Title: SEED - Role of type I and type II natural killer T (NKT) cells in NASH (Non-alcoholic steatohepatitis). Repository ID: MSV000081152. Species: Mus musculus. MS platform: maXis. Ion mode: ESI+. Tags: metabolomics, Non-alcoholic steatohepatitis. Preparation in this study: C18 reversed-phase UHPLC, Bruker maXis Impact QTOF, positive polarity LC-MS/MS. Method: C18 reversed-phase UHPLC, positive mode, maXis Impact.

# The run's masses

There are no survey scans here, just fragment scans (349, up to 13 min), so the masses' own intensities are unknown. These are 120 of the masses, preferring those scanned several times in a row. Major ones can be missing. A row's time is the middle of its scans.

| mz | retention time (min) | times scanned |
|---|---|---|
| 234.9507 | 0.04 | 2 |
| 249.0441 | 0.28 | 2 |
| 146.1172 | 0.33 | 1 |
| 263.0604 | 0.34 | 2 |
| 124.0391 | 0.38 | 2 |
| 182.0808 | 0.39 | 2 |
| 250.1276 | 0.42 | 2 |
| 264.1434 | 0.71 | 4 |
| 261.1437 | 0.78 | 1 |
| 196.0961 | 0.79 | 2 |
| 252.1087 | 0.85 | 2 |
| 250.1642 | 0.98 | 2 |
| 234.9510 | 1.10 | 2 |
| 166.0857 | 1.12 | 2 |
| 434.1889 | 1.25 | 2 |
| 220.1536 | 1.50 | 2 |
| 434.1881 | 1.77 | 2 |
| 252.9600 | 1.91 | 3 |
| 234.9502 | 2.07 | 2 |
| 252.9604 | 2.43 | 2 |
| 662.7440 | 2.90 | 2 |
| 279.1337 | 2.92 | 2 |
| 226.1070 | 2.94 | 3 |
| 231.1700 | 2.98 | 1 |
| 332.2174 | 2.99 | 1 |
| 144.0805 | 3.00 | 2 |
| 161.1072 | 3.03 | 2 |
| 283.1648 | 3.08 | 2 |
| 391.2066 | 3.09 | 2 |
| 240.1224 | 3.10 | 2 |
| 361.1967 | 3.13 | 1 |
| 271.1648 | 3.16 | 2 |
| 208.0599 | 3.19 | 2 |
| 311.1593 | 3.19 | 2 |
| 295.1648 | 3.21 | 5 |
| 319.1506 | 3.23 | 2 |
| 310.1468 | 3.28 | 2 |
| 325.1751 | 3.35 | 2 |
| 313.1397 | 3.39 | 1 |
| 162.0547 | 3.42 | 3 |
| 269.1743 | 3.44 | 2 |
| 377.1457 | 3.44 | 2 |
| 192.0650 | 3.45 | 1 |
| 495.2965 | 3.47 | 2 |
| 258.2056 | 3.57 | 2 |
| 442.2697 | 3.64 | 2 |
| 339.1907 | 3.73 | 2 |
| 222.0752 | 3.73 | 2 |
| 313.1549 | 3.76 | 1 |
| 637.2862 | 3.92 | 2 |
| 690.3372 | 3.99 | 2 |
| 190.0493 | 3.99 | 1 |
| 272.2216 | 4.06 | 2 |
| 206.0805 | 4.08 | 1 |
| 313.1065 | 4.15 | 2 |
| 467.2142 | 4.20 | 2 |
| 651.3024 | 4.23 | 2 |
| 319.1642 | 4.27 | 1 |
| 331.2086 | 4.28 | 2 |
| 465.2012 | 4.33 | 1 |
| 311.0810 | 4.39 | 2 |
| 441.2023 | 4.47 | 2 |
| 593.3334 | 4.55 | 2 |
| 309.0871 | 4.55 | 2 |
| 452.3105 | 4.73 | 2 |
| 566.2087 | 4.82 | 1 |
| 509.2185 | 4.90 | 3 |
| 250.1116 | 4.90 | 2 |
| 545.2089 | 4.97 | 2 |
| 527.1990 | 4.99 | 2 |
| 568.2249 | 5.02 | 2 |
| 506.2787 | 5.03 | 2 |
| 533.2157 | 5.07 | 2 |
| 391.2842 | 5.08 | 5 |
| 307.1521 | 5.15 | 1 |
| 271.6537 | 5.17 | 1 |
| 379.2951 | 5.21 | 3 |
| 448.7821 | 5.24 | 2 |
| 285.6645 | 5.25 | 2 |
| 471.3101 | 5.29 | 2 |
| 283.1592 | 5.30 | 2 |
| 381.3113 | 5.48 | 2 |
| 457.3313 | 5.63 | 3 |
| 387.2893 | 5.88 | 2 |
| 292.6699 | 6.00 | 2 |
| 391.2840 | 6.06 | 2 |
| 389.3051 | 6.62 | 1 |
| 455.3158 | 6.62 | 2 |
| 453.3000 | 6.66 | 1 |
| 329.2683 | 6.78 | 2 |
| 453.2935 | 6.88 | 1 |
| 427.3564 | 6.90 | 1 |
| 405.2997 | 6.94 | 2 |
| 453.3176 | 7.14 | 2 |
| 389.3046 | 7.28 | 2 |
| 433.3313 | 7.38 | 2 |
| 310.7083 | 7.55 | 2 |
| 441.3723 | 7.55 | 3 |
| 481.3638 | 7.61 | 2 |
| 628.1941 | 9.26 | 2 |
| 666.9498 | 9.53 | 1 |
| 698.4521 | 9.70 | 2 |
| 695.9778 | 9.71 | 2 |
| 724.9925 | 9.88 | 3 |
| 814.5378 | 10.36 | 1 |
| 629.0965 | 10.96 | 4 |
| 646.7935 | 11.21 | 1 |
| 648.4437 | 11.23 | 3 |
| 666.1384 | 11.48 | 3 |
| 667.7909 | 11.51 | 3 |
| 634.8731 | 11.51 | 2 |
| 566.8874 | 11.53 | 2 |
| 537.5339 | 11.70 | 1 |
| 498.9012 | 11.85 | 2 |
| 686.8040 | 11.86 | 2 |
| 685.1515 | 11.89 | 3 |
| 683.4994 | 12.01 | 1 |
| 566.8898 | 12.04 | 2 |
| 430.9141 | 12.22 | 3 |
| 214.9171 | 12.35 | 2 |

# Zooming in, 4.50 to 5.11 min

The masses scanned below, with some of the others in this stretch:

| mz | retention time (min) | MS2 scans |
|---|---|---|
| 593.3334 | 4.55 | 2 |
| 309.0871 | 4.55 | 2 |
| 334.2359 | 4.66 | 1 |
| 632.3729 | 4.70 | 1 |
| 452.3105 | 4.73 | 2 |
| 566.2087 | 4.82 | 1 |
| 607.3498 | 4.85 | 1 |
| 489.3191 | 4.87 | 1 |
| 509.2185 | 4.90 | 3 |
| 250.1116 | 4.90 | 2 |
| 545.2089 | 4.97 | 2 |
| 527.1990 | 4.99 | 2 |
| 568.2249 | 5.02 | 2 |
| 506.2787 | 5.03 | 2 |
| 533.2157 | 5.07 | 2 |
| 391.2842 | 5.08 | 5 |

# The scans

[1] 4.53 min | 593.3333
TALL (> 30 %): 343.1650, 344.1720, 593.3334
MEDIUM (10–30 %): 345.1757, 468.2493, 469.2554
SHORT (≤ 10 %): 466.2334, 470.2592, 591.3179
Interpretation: Ion C33H45N4O6+, likely [M+H]+ of C33H44N4O6; structure open.
Assigned peaks:
m/z 343.1650 C19H23N2O4+
m/z 344.1720 C19H24N2O4+•
m/z 468.2493 C26H34N3O5+
m/z 593.3334 precursor
Chance of each structure for C33H44N4O6 [M+H]+:
12% CCC1=C(C)C(=O)NC1CC1=NC(=Cc2[nH]c(CC3NC(=O)C(CC)C3C)c(C)c2CCC(=O)O)C(CCC(=O)O)=C1C (in silico)
4% CCC=C(C)C(Cc1[nH]c(C=C2N=C(CC3NC(=O)C(C)=C3CC)C(C)=C2CCC(=O)O)c(CCC(=O)O)c1C)NC=O
84% not listed

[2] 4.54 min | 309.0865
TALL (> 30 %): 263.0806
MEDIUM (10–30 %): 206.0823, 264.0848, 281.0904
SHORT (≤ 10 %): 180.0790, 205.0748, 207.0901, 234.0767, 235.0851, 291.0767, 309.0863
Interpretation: Likely Flazin, O=C(O)c1cc2c([nH]c3ccccc32)c(-c2ccc(CO)o2)n1 (C17H12N2O4, [M+H]+). Class: Harmala alkaloids.
Assigned peaks:
m/z 205.0748 C14H9N2+
m/z 235.0851 C15H11N2O+ (C2H2O3 lost)
m/z 263.0806 C16H11N2O2+ (CH2O2 lost)
m/z 281.0904 C16H13N2O3+ (CO lost)
m/z 309.0863 precursor
Chance of each structure for C17H12N2O4 [M+H]+:
81% Flazin, O=C(O)c1cc2c([nH]c3ccccc32)c(-c2ccc(CO)o2)n1
19% not listed

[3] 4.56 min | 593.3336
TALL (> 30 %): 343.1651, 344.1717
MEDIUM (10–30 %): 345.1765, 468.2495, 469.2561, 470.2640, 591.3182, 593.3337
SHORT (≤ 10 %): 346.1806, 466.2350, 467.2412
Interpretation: Ion C33H45N4O6+, likely [M+H]+ of C33H44N4O6; structure open. Class: Tetrapyrroles and derivatives.
Assigned peaks:
m/z 343.1651 C19H23N2O4+
m/z 344.1717 C19H24N2O4+•
m/z 467.2412 C28H35O6+
m/z 468.2495 C26H34N3O5+
m/z 470.2640 C26H36N3O5+
m/z 593.3337 precursor
Chance of each structure for C33H44N4O6 [M+H]+:
12% CCC1=C(C)C(=O)NC1CC1=NC(=Cc2[nH]c(CC3NC(=O)C(CC)C3C)c(C)c2CCC(=O)O)C(CCC(=O)O)=C1C (in silico)
4% CCC=C(C)C(Cc1[nH]c(C=C2N=C(CC3NC(=O)C(C)=C3CC)C(C)=C2CCC(=O)O)c(CCC(=O)O)c1C)NC=O
84% not listed

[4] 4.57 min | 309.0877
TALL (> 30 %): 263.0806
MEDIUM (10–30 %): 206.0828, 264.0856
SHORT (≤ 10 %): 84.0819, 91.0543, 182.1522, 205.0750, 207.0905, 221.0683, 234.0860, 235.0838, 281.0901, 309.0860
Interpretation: Likely Flazin, O=C(O)c1cc2c([nH]c3ccccc32)c(-c2ccc(CO)o2)n1 (C17H12N2O4, [M+H]+). Class: Harmala alkaloids.
Assigned peaks:
m/z 205.0750 C14H9N2+
m/z 206.0828 C14H10N2+•
m/z 207.0905 C14H11N2+
m/z 263.0806 C16H11N2O2+ (CH2O2 lost)
m/z 309.0860 precursor
Chance of each structure for C17H12N2O4 [M+H]+:
81% Flazin, O=C(O)c1cc2c([nH]c3ccccc32)c(-c2ccc(CO)o2)n1
19% not listed

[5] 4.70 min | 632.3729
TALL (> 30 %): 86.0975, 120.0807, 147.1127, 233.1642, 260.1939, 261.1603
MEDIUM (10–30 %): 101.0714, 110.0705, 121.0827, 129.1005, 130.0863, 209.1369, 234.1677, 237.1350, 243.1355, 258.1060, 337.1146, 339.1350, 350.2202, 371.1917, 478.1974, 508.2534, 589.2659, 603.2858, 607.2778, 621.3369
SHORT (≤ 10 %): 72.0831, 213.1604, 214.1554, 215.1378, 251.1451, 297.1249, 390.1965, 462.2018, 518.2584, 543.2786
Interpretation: Small ions: 147.1127 C6H15N2O2+, 130.0863 C6H12NO2+, 120.0807 C8H10N+, 110.0705 C5H8N3+, 101.0714 C4H9N2O+.

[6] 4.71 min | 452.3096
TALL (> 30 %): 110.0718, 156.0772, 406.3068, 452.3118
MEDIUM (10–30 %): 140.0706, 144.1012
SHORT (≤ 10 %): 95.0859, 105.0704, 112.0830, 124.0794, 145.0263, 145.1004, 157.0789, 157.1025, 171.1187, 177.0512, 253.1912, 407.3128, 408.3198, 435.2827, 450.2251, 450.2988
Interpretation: Ion C24H42N3O5+, likely [M+H]+ of C24H41N3O5; structure open. A better scan would help confirm this.
Assigned peaks:
m/z 95.0859 C7H11+
m/z 105.0704 C8H9+
m/z 110.0718 C5H8N3+
m/z 140.0706 C7H10NO2+
m/z 144.1012 C7H14NO2+
m/z 145.1004 C11H13+
m/z 156.0772 C6H10N3O2+
m/z 177.0512 C5H9N2O5+
m/z 253.1912 C14H25N2O2+
m/z 406.3068 C23H40N3O3+ (CH2O2 lost)
m/z 408.3198 C23H42N3O3+ (CO2 lost)
m/z 435.2827 C24H39N2O5+ (NH3 lost)
m/z 452.3118 precursor
Chance of each structure for C24H41N3O5 [M+H]+:
9% O=C(O)CCCCCCCCCCCCCCCCC(=O)NC(Cc1cnc[nH]1)C(=O)O (in silico)
5% O=C(CCCCCCCC1OC1CCCCCCCCO)NC(Cc1cnc[nH]1)C(=O)O (in silico)
86% not listed

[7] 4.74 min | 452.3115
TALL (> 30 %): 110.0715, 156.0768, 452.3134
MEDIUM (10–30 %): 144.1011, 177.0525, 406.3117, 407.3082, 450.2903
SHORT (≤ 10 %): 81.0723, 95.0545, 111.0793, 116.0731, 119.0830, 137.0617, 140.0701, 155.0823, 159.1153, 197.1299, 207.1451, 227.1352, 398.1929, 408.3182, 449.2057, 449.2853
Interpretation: Ion C24H42N3O5+, likely [M+H]+ of C24H41N3O5; structure open.
Assigned peaks:
m/z 110.0715 C5H8N3+
m/z 140.0701 C7H10NO2+
m/z 144.1011 C7H14NO2+
m/z 156.0768 C6H10N3O2+
m/z 177.0525 C8H7N3O2+•
m/z 452.3134 precursor
Chance of each structure for C24H41N3O5 [M+H]+:
17% O=C(O)CCCCCCCCCCCCCCCCC(=O)NC(Cc1cnc[nH]1)C(=O)O (in silico)
83% not listed

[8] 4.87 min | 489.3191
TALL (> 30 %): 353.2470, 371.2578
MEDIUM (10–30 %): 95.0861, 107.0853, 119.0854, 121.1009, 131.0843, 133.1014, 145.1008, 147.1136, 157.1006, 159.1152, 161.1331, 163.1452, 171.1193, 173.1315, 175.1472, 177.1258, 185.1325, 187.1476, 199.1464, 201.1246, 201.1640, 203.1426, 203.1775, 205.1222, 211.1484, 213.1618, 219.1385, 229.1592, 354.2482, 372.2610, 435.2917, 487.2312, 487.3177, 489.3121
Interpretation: Small ions: 173.1315 C13H17+, 161.1331 C12H17+, 157.1006 C12H13+, 145.1008 C11H13+, 133.1014 C10H13+, 121.1009 C9H13+, 119.0854 C9H11+, 107.0853 C8H11+, 95.0861 C7H11+. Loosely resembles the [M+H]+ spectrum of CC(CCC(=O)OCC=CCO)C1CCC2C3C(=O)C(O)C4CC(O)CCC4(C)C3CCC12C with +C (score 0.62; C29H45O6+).

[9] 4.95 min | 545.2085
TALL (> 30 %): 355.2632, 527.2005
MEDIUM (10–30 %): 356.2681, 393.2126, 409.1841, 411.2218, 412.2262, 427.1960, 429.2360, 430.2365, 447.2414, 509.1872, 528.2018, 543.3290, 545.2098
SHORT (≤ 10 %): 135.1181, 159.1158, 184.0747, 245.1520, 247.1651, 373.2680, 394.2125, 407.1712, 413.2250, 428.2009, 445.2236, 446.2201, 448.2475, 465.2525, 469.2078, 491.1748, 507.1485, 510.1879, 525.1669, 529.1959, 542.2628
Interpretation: Precursor loses 2 H2O to 509.1872. Candidate ion formulas, none certain: C23H37N4O7S2+ 0.08.

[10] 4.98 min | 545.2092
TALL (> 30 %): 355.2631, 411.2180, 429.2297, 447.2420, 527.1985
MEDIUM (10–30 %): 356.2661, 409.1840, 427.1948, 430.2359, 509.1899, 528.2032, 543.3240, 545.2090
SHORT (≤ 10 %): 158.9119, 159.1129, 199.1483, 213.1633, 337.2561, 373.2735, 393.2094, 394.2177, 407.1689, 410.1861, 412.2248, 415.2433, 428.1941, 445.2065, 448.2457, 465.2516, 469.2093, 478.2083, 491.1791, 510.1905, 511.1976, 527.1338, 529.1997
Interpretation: Precursor loses H2O to 527.1985, 2 H2O to 509.1899. Candidate ion formulas, none certain: C23H37N4O7S2+ 0.11.

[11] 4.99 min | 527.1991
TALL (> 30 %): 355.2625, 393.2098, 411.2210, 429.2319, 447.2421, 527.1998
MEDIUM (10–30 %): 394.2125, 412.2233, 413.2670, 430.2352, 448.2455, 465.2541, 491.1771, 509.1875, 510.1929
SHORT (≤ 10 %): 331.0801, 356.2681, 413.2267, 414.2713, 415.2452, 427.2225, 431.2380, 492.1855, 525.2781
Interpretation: Precursor loses H2O to 509.1875, 2 H2O to 491.1771, SO3 to 447.2421.

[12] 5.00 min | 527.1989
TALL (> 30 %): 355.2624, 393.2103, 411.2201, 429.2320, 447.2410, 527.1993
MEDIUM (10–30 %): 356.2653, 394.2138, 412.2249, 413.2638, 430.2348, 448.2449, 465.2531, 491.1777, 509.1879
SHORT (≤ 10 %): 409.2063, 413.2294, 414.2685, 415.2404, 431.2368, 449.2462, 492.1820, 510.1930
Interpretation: Precursor loses H2O to 509.1879, 2 H2O to 491.1777, SO3 to 447.2410. Candidate ion formulas, none certain: C23H35N4O6S2+ 0.13.

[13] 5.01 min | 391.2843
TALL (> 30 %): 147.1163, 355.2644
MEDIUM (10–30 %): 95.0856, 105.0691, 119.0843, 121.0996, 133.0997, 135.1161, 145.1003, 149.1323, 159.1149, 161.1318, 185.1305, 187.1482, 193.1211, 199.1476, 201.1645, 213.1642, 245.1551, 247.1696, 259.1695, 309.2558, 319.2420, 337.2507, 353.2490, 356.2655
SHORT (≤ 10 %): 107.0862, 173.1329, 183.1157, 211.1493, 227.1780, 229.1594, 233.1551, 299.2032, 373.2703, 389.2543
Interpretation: Ion C24H39O4+, likely [M+H]+ of C24H38O4; structure open. Class: Steroids and steroid derivatives.
Assigned peaks:
m/z 95.0856 C7H11+
m/z 105.0691 C8H9+
m/z 107.0862 C8H11+
m/z 135.1161 C10H15+
m/z 145.1003 C11H13+
m/z 147.1163 C11H15+
m/z 149.1323 C11H17+
m/z 161.1318 C12H17+
m/z 173.1329 C13H17+
m/z 183.1157 C14H15+
m/z 187.1482 C14H19+
m/z 193.1211 C12H17O2+
m/z 199.1476 C15H19+
m/z 201.1645 C15H21+
m/z 213.1642 C16H21+
m/z 227.1780 C17H23+
m/z 229.1594 C16H21O+
m/z 247.1696 C16H23O2+
m/z 259.1695 C17H23O2+
m/z 309.2558 C23H33+
m/z 319.2420 C24H31+
m/z 337.2507 C24H33O+ (3 H2O lost)
m/z 355.2644 C24H35O2+ (2 H2O lost)
Chance of each structure for C24H38O4 [M+H]+:
15% 3alpha,12beta-Dihydroxy-5beta-chol-9(11)-en-24-oic Acid, CC(CCC(=O)O)C1CCC2C3CCC4CC(O)CCC4(C)C3=CC(O)C12C
8% 3beta-Hydroxy-11-oxo-5beta-cholan-24-oic Acid, CC(CCC(=O)O)C1CCC2C3CCC4CC(O)CCC4(C)C3C(=O)CC12C
6% 3alpha,7beta-Dihydroxy-5beta-chol-22-en-24-oic Acid, CC(C=CC(=O)O)C1CCC2C3C(O)CC4CC(O)CCC4(C)C3CCC12C
5% 7beta-Hydroxy-12-oxo-5beta-cholan-24-oic Acid, CC(CCC(=O)O)C1CCC2C3C(O)CC4CCCCC4(C)C3CC(=O)C12C
4% 3beta,6beta-Dihydroxychol-4-en-24-oic Acid, CC(CCC(=O)O)C1CCC2C3CC(O)C4=CC(O)CCC4(C)C3CCC12C
62% not listed

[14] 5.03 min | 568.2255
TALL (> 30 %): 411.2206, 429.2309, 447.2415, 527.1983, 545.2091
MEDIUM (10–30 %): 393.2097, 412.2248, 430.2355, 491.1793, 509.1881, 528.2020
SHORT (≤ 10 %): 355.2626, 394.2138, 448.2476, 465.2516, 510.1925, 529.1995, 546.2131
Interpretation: Candidate ion formulas, none certain: C31H33F3N3O2S+ 0.38.

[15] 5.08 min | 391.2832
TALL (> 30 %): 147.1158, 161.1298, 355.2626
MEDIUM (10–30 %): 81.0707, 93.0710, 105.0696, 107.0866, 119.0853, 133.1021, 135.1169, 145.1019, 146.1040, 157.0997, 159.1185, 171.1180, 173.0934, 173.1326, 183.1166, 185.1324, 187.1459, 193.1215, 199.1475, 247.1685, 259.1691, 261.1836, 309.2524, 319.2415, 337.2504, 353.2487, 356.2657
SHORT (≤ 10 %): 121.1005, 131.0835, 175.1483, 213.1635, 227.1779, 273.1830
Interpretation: Ion C24H39O4+, likely [M+H]+ of C24H38O4; structure open. Class: Steroids and steroid derivatives.
Assigned peaks:
m/z 81.0707 C6H9+
m/z 105.0696 C8H9+
m/z 119.0853 C9H11+
m/z 121.1005 C9H13+
m/z 135.1169 C10H15+
m/z 145.1019 C11H13+
m/z 147.1158 C11H15+
m/z 173.1326 C13H17+
m/z 175.1483 C13H19+
m/z 183.1166 C14H15+
m/z 185.1324 C14H17+
m/z 193.1215 C12H17O2+
m/z 199.1475 C15H19+
m/z 213.1635 C16H21+
m/z 247.1685 C16H23O2+
m/z 259.1691 C17H23O2+
m/z 261.1836 C17H25O2+
m/z 319.2415 C24H31+
m/z 337.2504 C24H33O+ (3 H2O lost)
m/z 355.2626 C24H35O2+ (2 H2O lost)
Chance of each structure:
16% CC(CCC(=O)O)C1CCC2C3CC(=O)C4CC(O)CCC4(C)C3CCC12C as [M+H]+
6% 3beta,7beta-Dihydroxychol-5-en-24-oic Acid, CC(CCC(=O)O)C1CCC2C3C(O)C=C4CC(O)CCC4(C)C3CCC12C as [M+H]+
4% Muricholic acid, CC(CCC(=O)O)C1CCC2C3C(O)C(O)C4CC(O)CCC4(C)C3CCC12C as [M+H-H2O]+
4% 12alpha-hydroxy-3-oxo-5beta-cholan-24-oate, CC(CCC(=O)O)C1CCC2C3CCC4CC(=O)CCC4(C)C3CC(O)C12C as [M+H]+
70% not listed

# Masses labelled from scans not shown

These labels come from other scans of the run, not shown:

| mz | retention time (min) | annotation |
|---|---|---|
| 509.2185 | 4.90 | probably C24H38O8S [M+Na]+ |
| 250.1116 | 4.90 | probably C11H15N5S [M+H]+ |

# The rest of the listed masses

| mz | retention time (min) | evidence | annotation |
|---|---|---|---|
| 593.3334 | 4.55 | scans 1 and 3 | probably C33H44N4O6 [M+H]+ |
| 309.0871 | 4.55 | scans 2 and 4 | likely Flazin, C17H12N2O4 [M+H]+ |
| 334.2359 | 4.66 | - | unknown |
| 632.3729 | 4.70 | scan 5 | unknown |
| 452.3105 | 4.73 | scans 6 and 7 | probably C24H41N3O5 [M+H]+ |
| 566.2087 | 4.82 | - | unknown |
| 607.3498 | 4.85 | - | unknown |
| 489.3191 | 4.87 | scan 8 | unknown |
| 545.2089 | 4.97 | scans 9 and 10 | unknown |
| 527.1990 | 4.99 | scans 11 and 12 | unknown |
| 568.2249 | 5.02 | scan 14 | unknown |
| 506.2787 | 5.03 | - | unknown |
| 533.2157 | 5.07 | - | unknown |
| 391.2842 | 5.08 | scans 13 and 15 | probably C24H38O4 [M+H]+ |